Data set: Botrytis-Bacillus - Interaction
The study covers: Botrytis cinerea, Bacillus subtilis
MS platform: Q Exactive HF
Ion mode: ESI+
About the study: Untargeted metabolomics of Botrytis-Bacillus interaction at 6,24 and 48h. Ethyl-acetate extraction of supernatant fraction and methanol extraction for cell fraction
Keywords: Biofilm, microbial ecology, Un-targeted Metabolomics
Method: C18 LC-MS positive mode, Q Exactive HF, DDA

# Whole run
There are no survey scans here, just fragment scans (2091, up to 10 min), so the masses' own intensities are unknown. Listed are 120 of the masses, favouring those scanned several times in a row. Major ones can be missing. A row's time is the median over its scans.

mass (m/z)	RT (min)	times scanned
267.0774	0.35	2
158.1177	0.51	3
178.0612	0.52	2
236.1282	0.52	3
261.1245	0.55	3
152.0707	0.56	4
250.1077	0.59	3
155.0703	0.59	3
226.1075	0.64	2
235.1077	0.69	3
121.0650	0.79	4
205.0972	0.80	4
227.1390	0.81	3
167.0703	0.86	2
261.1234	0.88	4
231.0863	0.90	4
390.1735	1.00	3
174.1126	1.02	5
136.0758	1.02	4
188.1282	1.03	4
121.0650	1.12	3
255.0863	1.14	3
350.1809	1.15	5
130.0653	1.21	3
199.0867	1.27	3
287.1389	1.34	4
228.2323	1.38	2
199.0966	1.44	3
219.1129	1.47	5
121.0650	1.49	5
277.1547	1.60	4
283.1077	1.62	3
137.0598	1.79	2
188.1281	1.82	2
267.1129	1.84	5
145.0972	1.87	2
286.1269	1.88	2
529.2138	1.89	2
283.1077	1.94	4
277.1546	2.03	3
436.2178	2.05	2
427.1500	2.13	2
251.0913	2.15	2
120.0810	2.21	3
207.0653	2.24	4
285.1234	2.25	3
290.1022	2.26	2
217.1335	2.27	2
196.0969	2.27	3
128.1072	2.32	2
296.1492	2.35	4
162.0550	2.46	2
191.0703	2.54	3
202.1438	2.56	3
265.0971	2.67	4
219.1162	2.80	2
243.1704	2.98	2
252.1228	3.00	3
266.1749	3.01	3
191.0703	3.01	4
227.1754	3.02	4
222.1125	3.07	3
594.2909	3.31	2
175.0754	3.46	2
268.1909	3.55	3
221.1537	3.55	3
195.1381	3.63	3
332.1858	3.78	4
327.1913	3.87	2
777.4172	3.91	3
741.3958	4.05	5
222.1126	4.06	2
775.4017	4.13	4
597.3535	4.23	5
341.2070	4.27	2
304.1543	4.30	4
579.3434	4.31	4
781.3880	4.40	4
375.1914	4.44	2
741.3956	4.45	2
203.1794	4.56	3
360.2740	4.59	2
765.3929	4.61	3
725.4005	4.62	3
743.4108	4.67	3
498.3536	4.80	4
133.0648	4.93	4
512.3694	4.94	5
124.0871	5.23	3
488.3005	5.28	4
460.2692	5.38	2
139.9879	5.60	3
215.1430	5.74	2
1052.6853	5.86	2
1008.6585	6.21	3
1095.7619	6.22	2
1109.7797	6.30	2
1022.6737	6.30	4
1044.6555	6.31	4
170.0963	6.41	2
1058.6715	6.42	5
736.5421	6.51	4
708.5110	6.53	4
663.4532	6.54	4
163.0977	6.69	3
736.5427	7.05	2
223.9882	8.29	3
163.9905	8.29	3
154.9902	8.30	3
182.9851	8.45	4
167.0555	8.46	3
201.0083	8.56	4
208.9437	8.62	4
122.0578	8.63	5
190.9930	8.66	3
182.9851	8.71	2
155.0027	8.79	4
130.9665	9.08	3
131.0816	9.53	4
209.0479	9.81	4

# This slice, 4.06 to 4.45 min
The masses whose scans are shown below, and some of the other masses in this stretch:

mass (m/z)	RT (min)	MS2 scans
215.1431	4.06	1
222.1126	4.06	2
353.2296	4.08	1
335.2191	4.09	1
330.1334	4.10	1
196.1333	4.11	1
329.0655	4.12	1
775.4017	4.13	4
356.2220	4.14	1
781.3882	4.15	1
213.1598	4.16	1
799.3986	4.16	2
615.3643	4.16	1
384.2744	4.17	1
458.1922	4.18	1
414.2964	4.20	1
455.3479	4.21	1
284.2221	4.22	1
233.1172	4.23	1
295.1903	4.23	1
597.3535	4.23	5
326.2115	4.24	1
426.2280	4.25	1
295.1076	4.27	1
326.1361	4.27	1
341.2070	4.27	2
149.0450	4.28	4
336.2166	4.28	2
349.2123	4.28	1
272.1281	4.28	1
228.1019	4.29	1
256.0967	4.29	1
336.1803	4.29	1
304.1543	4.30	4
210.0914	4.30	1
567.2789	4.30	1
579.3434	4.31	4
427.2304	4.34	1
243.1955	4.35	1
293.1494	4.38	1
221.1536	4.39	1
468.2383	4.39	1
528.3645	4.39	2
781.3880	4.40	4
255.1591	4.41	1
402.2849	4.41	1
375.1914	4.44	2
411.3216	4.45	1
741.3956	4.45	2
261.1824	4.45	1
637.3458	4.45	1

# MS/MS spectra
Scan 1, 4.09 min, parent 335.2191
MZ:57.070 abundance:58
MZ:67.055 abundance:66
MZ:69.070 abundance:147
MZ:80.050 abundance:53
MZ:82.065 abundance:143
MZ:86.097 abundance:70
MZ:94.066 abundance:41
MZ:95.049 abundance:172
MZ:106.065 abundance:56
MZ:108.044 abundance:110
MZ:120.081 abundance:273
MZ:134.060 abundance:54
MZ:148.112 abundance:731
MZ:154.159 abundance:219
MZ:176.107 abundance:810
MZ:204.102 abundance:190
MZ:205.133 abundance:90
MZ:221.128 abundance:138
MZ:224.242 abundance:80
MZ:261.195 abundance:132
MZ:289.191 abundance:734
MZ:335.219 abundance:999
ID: Low-mass fragments fit 154.159 C10H20N+, 148.112 C10H14N+, 120.081 C8H10N+, 108.044 C6H6NO+, 106.065 C7H8N+, 95.049 C6H7O+, 94.066 C6H8N+, 86.097 C5H12N+, 82.065 C5H8N+, 80.050 C5H6N+, 69.070 C5H9+, 67.055 C5H7+, 57.070 C4H9+. Commonly read as 120.081 (phenylalanine immonium), though other structures fit. Formula: undetermined. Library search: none.

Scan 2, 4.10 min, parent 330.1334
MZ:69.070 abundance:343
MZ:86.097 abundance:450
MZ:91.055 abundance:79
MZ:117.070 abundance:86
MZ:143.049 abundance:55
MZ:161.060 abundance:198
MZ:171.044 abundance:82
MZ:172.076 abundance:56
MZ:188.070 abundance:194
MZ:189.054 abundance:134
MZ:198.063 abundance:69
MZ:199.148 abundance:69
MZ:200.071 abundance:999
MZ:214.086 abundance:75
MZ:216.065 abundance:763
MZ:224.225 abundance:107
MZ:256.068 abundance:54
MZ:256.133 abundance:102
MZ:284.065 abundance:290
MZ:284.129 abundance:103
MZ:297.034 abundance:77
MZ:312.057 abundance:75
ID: The ion is C18H20NO5+. Confidence 1.00.
Peak formulas, by exact mass: 284.129: C17H18NO3+ (loss of CH2O2) | 216.065: C12H10NO3+ (loss of C6H10O2) | 214.086: C13H12NO2+ (loss of C5H8O3) | 200.071: C12H10NO2+ (loss of C6H10O3) | 199.148: C15H19+ (loss of C3HNO5) | 188.070: C11H10NO2+ (loss of C7H10O3) | 172.076: C11H10NO+ (loss of C7H10O4) | 171.044: C11H7O2+ (loss of C7H13NO3) | 161.060: C10H9O2+ (loss of C8H11NO3) | 143.049: C10H7O+ (loss of C8H13NO4) | 117.070: C9H9+ | 91.055: C7H7+ | 86.097: C5H12N+ | 69.070: C5H9+

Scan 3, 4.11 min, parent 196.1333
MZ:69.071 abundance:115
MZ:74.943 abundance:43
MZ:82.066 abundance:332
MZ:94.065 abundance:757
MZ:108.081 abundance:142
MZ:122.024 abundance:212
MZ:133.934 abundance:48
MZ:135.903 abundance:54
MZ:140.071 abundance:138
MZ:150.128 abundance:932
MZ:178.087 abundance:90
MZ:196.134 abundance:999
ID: The ion is C11H18NO2+. Confidence 0.99.
Peak formulas, by exact mass: 196.134: C11H18NO2+ (precursor) | 150.128: C10H16N+ (loss of CH2O2) | 140.071: C7H10NO2+ (loss of C4H8) | 108.081: C7H10N+ (loss of C4H8O2) | 94.065: C6H8N+ (loss of C5H10O2) | 82.066: C5H8N+ (loss of C6H10O2) | 69.071: C5H9+ (loss of C6H9NO2)

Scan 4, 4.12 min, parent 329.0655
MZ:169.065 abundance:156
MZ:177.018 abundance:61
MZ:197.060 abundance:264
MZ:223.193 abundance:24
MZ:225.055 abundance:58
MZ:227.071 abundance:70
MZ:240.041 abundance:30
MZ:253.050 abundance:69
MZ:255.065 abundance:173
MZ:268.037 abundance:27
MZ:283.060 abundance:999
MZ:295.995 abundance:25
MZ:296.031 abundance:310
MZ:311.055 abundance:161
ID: Likely formula C17H12O7 ([M+H]+, ion C17H13O7+). Confidence 0.96.
Peak formulas, by exact mass: 311.055: C17H11O6+ (loss of H2O) | 283.060: C16H11O5+ (loss of CH2O2) | 255.065: C15H11O4+ (loss of C2H2O3) | 253.050: C15H9O4+ (loss of C2H4O3) | 227.071: C14H11O3+ (loss of C3H2O4) | 225.055: C14H9O3+ (loss of C3H4O4) | 197.060: C13H9O2+ (loss of C4H4O5) | 177.018: C9H5O4+ (loss of C8H8O3) | 169.065: C12H9O+ (loss of C5H4O6)

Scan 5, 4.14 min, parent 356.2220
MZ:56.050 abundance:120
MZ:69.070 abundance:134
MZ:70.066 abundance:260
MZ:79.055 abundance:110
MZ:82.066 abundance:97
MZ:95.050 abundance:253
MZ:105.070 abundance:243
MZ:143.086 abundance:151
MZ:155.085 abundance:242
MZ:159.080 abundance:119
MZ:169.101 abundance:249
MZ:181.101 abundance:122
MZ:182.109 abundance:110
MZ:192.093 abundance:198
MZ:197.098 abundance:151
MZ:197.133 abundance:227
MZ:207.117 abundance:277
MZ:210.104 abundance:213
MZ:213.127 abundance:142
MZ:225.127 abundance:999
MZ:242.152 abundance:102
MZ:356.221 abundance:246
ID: The ion is C22H30NO3+. Confidence 0.96.
Peak formulas, by exact mass: 356.221: C22H30NO3+ (precursor) | 225.127: C16H17O+ (loss of C6H13NO2) | 213.127: C15H17O+ (loss of C7H13NO2) | 210.104: C15H14O+• | 207.117: C16H15+ (loss of C6H15NO3) | 197.133: C15H17+ (loss of C7H13NO3) | 192.093: C15H12+• | 182.109: C14H14+• | 181.101: C14H13+ (loss of C8H17NO3) | 169.101: C13H13+ (loss of C9H17NO3) | 159.080: C11H11O+ (loss of C11H19NO2) | 155.085: C12H11+ | 143.086: C11H11+ | 105.070: C8H9+ | 95.050: C6H7O+ | 82.066: C5H8N+ | 79.055: C6H7+ | 70.066: C4H8N+ | 69.070: C5H9+ | 56.050: C3H6N+

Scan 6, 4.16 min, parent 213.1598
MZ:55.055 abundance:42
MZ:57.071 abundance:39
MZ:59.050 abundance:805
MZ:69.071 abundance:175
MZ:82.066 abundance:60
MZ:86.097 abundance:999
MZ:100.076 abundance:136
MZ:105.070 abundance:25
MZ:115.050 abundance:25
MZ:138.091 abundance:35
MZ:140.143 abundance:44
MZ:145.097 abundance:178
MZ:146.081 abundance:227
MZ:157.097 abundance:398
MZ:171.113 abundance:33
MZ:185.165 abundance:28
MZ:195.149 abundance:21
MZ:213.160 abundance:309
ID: The ion is C11H21N2O2+. Confidence 0.97.
Peak formulas, by exact mass: 213.160: C11H21N2O2+ (precursor) | 157.097: C7H13N2O2+ (loss of C4H8) | 145.097: C6H13N2O2+ (loss of C5H8) | 140.143: C9H18N+ (loss of C2H3NO2) | 100.076: C5H10NO+ (loss of C6H11NO) | 86.097: C5H12N+ (loss of C6H9NO2) | 82.066: C5H8N+ (loss of C6H13NO2) | 69.071: C5H9+ (loss of C6H12N2O2) | 59.050: C3H7O+ (loss of C8H14N2O) | 55.055: C4H7+ (loss of C7H14N2O2)

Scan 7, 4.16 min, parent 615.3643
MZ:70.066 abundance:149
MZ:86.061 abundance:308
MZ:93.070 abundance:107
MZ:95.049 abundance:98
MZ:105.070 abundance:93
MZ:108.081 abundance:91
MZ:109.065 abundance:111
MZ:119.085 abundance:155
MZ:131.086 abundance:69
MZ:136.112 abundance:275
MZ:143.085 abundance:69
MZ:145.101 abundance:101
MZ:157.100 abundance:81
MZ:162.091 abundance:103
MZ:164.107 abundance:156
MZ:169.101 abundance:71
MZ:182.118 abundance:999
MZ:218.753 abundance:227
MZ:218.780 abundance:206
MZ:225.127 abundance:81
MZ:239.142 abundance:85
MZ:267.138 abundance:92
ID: Tentative composition C34H51N2O8+. Confidence 0.59.
Peak formulas, by exact mass: 267.138: C18H19O2+ | 225.127: C16H17O+ | 182.118: C10H16NO2+ | 169.101: C13H13+ | 164.107: C10H14NO+ | 162.091: C10H12NO+ | 145.101: C11H13+ | 143.085: C11H11+ | 136.112: C9H14N+ | 131.086: C10H11+ | 119.085: C9H11+ | 109.065: C7H9O+ | 108.081: C7H10N+ | 105.070: C8H9+ | 95.049: C6H7O+ | 93.070: C7H9+ | 86.061: C4H8NO+ | 70.066: C4H8N+

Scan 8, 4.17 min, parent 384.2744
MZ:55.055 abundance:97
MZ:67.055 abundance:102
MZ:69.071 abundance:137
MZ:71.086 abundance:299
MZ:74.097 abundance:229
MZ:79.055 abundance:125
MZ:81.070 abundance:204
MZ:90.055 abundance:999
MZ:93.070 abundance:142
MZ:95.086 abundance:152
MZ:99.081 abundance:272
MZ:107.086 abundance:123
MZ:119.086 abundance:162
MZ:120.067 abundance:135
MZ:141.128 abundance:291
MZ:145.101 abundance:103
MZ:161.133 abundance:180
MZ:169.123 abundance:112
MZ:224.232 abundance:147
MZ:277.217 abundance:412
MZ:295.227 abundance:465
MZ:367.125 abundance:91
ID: Likely formula C21H37NO5 ([M+H]+, ion C21H38NO5+). Confidence 0.91. Likely class: Carboxylic acids and derivatives.
Peak formulas, by exact mass: 295.227: C18H31O3+ (loss of C3H7NO2) | 277.217: C18H29O2+ (loss of C3H9NO3) | 169.123: C10H17O2+ | 161.133: C12H17+ | 145.101: C11H13+ | 141.128: C9H17O+ | 120.067: C4H10NO3+ | 119.086: C9H11+ | 107.086: C8H11+ | 99.081: C6H11O+ | 95.086: C7H11+ | 93.070: C7H9+ | 90.055: C3H8NO2+ | 81.070: C6H9+ | 79.055: C6H7+ | 74.097: C4H12N+ | 71.086: C5H11+ | 69.071: C5H9+ | 67.055: C5H7+ | 55.055: C4H7+

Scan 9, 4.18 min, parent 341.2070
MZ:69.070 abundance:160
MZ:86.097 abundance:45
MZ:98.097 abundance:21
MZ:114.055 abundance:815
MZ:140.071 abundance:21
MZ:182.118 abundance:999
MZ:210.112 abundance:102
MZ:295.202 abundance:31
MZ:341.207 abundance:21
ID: Likely formula C17H28N2O5 ([M+H]+, ion C17H29N2O5+). Confidence 0.90. Likely class: Carboxylic acids and derivatives.
Peak formulas, by exact mass: 341.207: C17H29N2O5+ (precursor) | 210.112: C11H16NO3+ (loss of C6H13NO2) | 182.118: C10H16NO2+ (loss of C7H13NO3) | 114.055: C5H8NO2+ | 86.097: C5H12N+ | 69.070: C5H9+

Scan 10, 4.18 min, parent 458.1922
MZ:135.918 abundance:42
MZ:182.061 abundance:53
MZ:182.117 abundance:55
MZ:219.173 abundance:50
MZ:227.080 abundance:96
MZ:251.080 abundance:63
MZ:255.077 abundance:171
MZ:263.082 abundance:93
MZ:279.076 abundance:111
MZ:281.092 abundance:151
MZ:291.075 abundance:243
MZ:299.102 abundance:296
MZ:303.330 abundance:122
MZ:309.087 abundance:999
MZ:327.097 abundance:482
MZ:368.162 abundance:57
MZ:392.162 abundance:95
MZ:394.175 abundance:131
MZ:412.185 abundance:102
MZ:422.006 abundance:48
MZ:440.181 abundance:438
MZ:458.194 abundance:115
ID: Likely formula C23H27N3O7 ([M+H]+, ion C23H28N3O7+). Confidence 0.96.
Peak formulas, by exact mass: 458.194: C23H28N3O7+ (precursor) | 440.181: C23H26N3O6+ (loss of H2O) | 394.175: C19H26N2O7+• | 392.162: C22H22N3O4+ | 368.162: C20H22N3O4+ (loss of C3H6O3) | 327.097: C17H15N2O5+ (loss of C6H13NO2) | 309.087: C17H13N2O4+ (loss of C6H15NO3) | 291.075: C14H13NO6+• | 281.092: C16H13N2O3+ (loss of C7H15NO4) | 279.076: C16H11N2O3+ (loss of C7H17NO4) | 263.082: C16H11N2O2+ (loss of C7H17NO5) | 255.077: C14H11N2O3+ | 182.117: C10H16NO2+ | 182.061: C12H8NO+

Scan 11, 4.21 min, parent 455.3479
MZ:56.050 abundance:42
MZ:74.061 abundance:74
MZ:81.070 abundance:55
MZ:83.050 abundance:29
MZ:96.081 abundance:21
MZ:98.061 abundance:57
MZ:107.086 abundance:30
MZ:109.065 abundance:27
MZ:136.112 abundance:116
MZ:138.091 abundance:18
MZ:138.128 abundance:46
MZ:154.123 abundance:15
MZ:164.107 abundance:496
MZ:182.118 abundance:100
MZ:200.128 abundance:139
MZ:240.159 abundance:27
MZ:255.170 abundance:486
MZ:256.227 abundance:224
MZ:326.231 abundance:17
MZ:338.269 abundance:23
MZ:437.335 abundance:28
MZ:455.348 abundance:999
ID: The ion is C25H47N2O5+. Confidence 0.98.
Peak formulas, by exact mass: 455.348: C25H47N2O5+ (precursor) | 338.269: C20H36NO3+ (loss of C5H11NO2) | 256.227: C15H30NO2+ (loss of C10H17NO3) | 255.170: C13H23N2O3+ | 240.159: C13H22NO3+ | 200.128: C10H18NO3+ | 182.118: C10H16NO2+ | 164.107: C10H14NO+ | 138.128: C9H16N+ | 136.112: C9H14N+ | 109.065: C7H9O+ | 107.086: C8H11+ | 98.061: C5H8NO+ | 96.081: C6H10N+ | 83.050: C5H7O+ | 81.070: C6H9+ | 74.061: C3H8NO+ | 56.050: C3H6N+

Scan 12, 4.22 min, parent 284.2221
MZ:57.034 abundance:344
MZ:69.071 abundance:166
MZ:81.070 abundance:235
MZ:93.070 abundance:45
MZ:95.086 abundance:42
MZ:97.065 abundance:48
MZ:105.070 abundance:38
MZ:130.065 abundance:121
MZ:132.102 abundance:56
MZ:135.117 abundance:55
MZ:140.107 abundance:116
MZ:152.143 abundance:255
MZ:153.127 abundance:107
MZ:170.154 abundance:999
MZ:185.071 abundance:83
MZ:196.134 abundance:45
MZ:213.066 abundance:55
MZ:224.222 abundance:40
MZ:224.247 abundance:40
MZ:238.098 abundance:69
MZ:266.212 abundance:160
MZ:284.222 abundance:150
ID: Likely formula C16H29NO3 ([M+H]+, ion C16H30NO3+). Confidence 0.84.
Peak formulas, by exact mass: 284.222: C16H30NO3+ (precursor) | 266.212: C16H28NO2+ (loss of H2O) | 196.134: C11H18NO2+ (loss of C5H12O) | 170.154: C10H20NO+ (loss of C6H10O2) | 153.127: C10H17O+ (loss of C6H13NO2) | 152.143: C10H18N+ (loss of C6H12O3) | 140.107: C8H14NO+ (loss of C8H16O2) | 135.117: C10H15+ (loss of C6H15NO3) | 132.102: C6H14NO2+ (loss of C10H16O) | 130.065: C9H8N+ | 97.065: C6H9O+ (loss of C10H21NO2) | 95.086: C7H11+ (loss of C9H19NO3) | 93.070: C7H9+ (loss of C9H21NO3) | 81.070: C6H9+ | 69.071: C5H9+ | 57.034: C3H5O+

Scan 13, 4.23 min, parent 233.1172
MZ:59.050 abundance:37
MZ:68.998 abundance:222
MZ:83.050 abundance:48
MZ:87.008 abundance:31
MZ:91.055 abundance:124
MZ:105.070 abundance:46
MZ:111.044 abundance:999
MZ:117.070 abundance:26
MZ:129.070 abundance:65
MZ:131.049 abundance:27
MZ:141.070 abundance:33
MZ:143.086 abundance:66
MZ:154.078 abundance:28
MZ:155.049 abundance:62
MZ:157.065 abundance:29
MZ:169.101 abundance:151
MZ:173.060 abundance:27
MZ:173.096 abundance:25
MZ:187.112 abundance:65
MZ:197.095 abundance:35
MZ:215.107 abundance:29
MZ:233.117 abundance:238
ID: The ion is C14H17O3+. Confidence 1.00.
Peak formulas, by exact mass: 233.117: C14H17O3+ (precursor) | 187.112: C13H15O+ (loss of CH2O2) | 169.101: C13H13+ (loss of CH2O2 + H2O) | 155.049: C11H7O+ | 143.086: C11H11+ (loss of C3H6O3) | 129.070: C10H9+ (loss of C4H8O3) | 111.044: C6H7O2+ (loss of C8H10O) | 105.070: C8H9+ (loss of C6H8O3) | 91.055: C7H7+ (loss of C7H10O3) | 83.050: C5H7O+ (loss of C9H10O2) | 68.998: C3HO2+ (loss of C11H16O)

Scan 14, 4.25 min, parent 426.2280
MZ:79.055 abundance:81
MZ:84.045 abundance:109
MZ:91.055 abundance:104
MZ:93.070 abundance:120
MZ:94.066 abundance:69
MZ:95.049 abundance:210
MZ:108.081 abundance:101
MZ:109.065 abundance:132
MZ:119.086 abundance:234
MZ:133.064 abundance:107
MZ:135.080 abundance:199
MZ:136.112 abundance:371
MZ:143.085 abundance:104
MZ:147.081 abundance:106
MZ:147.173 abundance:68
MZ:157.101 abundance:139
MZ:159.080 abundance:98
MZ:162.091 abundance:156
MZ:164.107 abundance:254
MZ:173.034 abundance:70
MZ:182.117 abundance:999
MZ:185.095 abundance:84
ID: Low-mass fragments fit 157.101 C12H13+, 136.112 C9H14N+, 119.086 C9H11+, 109.065 C7H9O+, 108.081 C7H10N+, 95.049 C6H7O+, 94.066 C6H8N+, 93.070 C7H9+, 91.055 C7H7+, 84.045 C4H6NO+, 79.055 C6H7+. Formula: undetermined. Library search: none.

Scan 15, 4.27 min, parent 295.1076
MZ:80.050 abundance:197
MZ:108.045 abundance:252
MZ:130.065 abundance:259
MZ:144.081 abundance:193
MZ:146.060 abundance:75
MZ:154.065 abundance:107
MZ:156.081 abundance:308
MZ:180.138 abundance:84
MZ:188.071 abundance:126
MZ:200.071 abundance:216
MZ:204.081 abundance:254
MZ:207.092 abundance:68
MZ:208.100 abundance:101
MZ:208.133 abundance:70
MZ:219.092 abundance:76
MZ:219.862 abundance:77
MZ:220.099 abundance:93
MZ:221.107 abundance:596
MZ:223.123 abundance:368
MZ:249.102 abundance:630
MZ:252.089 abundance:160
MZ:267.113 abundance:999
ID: Likely formula C17H14N2O3 ([M+H]+, ion C17H15N2O3+). Confidence 0.97.
Peak formulas, by exact mass: 267.113: C16H15N2O2+ (loss of CO) | 252.089: C15H12N2O2+• | 249.102: C16H13N2O+ (loss of CH2O2) | 223.123: C15H15N2+ (loss of C2O3) | 221.107: C15H13N2+ (loss of C2H2O3) | 219.092: C15H11N2+ (loss of C2H4O3) | 208.100: C14H12N2+• | 207.092: C14H11N2+ (loss of C3H4O3) | 204.081: C15H10N+ (loss of C2H5NO3) | 200.071: C12H10NO2+ (loss of C5H5NO) | 188.071: C11H10NO2+ (loss of C6H5NO) | 156.081: C11H10N+ (loss of C6H5NO3) | 154.065: C11H8N+ (loss of C6H7NO3) | 146.060: C9H8NO+ (loss of C8H7NO2) | 144.081: C10H10N+ (loss of C7H5NO3) | 130.065: C9H8N+ (loss of C8H7NO3) | 108.045: C6H6NO+ (loss of C11H9NO2) | 80.050: C5H6N+
Chance of each structure for C17H14N2O3 [M+H]+: O=Cc1ccc2n1C(Cc1c[nH]c3ccccc13)C(=O)OC2: 0.10 | O=Cc1ccc2n1C(C(=O)O)Cc1c([nH]c3ccccc13)C2 (in silico): 0.04 | not listed: 0.86

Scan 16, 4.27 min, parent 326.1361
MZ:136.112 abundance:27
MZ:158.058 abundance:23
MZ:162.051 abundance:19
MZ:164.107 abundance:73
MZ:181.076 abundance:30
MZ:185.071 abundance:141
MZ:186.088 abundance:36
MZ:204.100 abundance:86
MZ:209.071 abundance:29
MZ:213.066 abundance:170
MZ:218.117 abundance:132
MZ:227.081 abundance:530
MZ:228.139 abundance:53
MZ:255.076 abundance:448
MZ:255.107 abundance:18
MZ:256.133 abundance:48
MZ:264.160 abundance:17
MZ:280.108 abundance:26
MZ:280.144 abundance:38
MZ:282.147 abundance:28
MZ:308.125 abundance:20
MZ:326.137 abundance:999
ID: The ion is C17H21NNaO4+. Another ion of the same compound would help confirm this.

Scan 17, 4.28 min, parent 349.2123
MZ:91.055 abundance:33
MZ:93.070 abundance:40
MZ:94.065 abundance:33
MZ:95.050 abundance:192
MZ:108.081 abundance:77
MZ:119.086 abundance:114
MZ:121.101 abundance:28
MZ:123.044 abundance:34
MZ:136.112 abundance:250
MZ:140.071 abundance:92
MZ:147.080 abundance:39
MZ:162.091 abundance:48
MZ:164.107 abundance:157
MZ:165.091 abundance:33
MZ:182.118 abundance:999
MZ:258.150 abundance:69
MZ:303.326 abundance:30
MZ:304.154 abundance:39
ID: Formula candidates: C19H29N2O4+, score 0.75. If right, neutral C19H28N2O4, [M+H]+. Under C19H29N2O4+: peaks explained: 258.150 C16H20NO2+, 182.118 C10H16NO2+, 164.107 C10H14NO+, 162.091 C10H12NO+, 140.071 C7H10NO2+, 136.112 C9H14N+, 119.086 C9H11+, 108.081 C7H10N+, 95.050 C6H7O+. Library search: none.

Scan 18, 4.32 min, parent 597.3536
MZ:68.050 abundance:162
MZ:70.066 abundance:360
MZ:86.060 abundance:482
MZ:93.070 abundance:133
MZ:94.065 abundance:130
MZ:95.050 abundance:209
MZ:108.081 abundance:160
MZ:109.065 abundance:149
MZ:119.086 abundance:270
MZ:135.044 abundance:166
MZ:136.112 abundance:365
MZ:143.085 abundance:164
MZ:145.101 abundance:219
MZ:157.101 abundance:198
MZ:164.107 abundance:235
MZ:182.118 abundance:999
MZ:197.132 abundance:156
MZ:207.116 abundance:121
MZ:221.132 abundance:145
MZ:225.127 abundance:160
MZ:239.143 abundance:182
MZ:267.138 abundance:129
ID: Tentative composition C34H49N2O7+. Confidence 0.63.
Peak formulas, by exact mass: 267.138: C18H19O2+ | 239.143: C17H19O+ | 207.116: C16H15+ | 182.118: C10H16NO2+ | 164.107: C10H14NO+ | 157.101: C12H13+ | 145.101: C11H13+ | 143.085: C11H11+ | 136.112: C9H14N+ | 135.044: C8H7O2+ | 119.086: C9H11+ | 109.065: C7H9O+ | 108.081: C7H10N+ | 95.050: C6H7O+ | 94.065: C6H8N+ | 93.070: C7H9+ | 86.060: C4H8NO+ | 70.066: C4H8N+ | 68.050: C4H6N+

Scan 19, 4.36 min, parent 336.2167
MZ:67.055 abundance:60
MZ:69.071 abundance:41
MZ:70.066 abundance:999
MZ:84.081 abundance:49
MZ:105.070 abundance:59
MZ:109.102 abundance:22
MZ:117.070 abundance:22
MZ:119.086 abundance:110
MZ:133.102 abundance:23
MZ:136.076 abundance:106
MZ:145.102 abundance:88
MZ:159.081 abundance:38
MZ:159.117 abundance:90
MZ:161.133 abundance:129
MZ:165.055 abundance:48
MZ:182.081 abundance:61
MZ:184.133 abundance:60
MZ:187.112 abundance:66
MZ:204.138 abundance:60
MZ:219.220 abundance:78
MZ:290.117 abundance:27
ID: The ion is C19H30NO4+. Confidence 0.95.
Peak formulas, by exact mass: 204.138: C13H18NO+ (loss of C6H12O3) | 187.112: C13H15O+ (loss of C6H15NO3) | 184.133: C10H18NO2+ (loss of C9H12O2) | 182.081: C9H12NO3+ (loss of C10H18O) | 165.055: C9H9O3+ (loss of C10H21NO) | 161.133: C12H17+ (loss of C7H13NO4) | 159.117: C12H15+ (loss of C7H15NO4) | 145.102: C11H13+ (loss of C8H17NO4) | 136.076: C8H10NO+ | 119.086: C9H11+ | 105.070: C8H9+ | 84.081: C5H10N+ | 70.066: C4H8N+ | 69.071: C5H9+ | 67.055: C5H7+

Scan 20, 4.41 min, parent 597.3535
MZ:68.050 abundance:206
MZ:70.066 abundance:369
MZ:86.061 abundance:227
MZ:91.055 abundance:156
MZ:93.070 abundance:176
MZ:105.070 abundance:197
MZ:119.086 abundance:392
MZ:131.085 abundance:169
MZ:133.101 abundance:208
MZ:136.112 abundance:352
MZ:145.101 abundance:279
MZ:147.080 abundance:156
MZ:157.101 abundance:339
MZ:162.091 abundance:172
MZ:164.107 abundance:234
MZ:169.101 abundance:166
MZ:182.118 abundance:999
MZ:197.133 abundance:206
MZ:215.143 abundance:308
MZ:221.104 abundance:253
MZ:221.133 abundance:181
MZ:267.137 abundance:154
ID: Tentative composition C34H49N2O7+. Confidence 0.63.
Peak formulas, by exact mass: 221.133: C17H17+ | 215.143: C15H19O+ | 197.133: C15H17+ | 182.118: C10H16NO2+ | 169.101: C13H13+ | 164.107: C10H14NO+ | 162.091: C10H12NO+ | 157.101: C12H13+ | 147.080: C10H11O+ | 145.101: C11H13+ | 136.112: C9H14N+ | 133.101: C10H13+ | 131.085: C10H11+ | 119.086: C9H11+ | 105.070: C8H9+ | 93.070: C7H9+ | 91.055: C7H7+ | 86.061: C4H8NO+ | 70.066: C4H8N+ | 68.050: C4H6N+

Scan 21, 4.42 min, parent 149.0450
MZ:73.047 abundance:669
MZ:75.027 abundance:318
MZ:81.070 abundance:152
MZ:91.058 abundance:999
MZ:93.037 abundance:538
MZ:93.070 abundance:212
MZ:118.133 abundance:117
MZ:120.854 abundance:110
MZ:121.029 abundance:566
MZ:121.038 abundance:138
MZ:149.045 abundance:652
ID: Formula: undetermined. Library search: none.

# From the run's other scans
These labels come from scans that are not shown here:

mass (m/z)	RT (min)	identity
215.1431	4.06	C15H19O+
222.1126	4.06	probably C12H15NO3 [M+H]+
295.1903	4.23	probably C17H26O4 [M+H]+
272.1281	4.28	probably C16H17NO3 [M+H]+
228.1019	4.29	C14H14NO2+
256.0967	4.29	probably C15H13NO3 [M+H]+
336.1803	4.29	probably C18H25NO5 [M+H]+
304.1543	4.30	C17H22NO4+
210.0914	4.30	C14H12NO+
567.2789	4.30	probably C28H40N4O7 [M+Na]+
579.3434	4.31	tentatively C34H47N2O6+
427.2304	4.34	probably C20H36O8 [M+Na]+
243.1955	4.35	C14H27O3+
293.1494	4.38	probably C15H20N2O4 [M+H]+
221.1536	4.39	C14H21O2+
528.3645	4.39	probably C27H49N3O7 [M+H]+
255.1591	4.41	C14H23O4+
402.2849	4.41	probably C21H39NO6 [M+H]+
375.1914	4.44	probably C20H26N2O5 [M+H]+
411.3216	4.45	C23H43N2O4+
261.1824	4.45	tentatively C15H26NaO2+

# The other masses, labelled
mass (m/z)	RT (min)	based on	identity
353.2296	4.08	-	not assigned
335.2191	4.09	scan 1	not assigned
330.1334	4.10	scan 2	C18H20NO5+
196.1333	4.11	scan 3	C11H18NO2+
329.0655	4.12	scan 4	probably C17H12O7 [M+H]+
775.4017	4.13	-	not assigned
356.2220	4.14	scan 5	C22H30NO3+
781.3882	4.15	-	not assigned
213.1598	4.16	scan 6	C11H21N2O2+
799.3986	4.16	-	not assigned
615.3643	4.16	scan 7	tentatively C34H51N2O8+
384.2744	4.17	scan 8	probably C21H37NO5 [M+H]+
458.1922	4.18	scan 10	probably C23H27N3O7 [M+H]+
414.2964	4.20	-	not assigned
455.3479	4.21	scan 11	C25H47N2O5+
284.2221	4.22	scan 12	probably C16H29NO3 [M+H]+
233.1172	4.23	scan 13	C14H17O3+
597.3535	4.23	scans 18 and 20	tentatively C34H49N2O7+
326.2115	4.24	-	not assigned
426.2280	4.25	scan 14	not assigned
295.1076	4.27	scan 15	probably C17H14N2O3 [M+H]+
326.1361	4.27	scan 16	probably C17H21NNaO4+
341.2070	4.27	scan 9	probably C17H28N2O5 [M+H]+
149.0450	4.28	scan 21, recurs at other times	not assigned (perhaps background, or a peak's tail)
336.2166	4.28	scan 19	C19H30NO4+
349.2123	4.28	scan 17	not assigned
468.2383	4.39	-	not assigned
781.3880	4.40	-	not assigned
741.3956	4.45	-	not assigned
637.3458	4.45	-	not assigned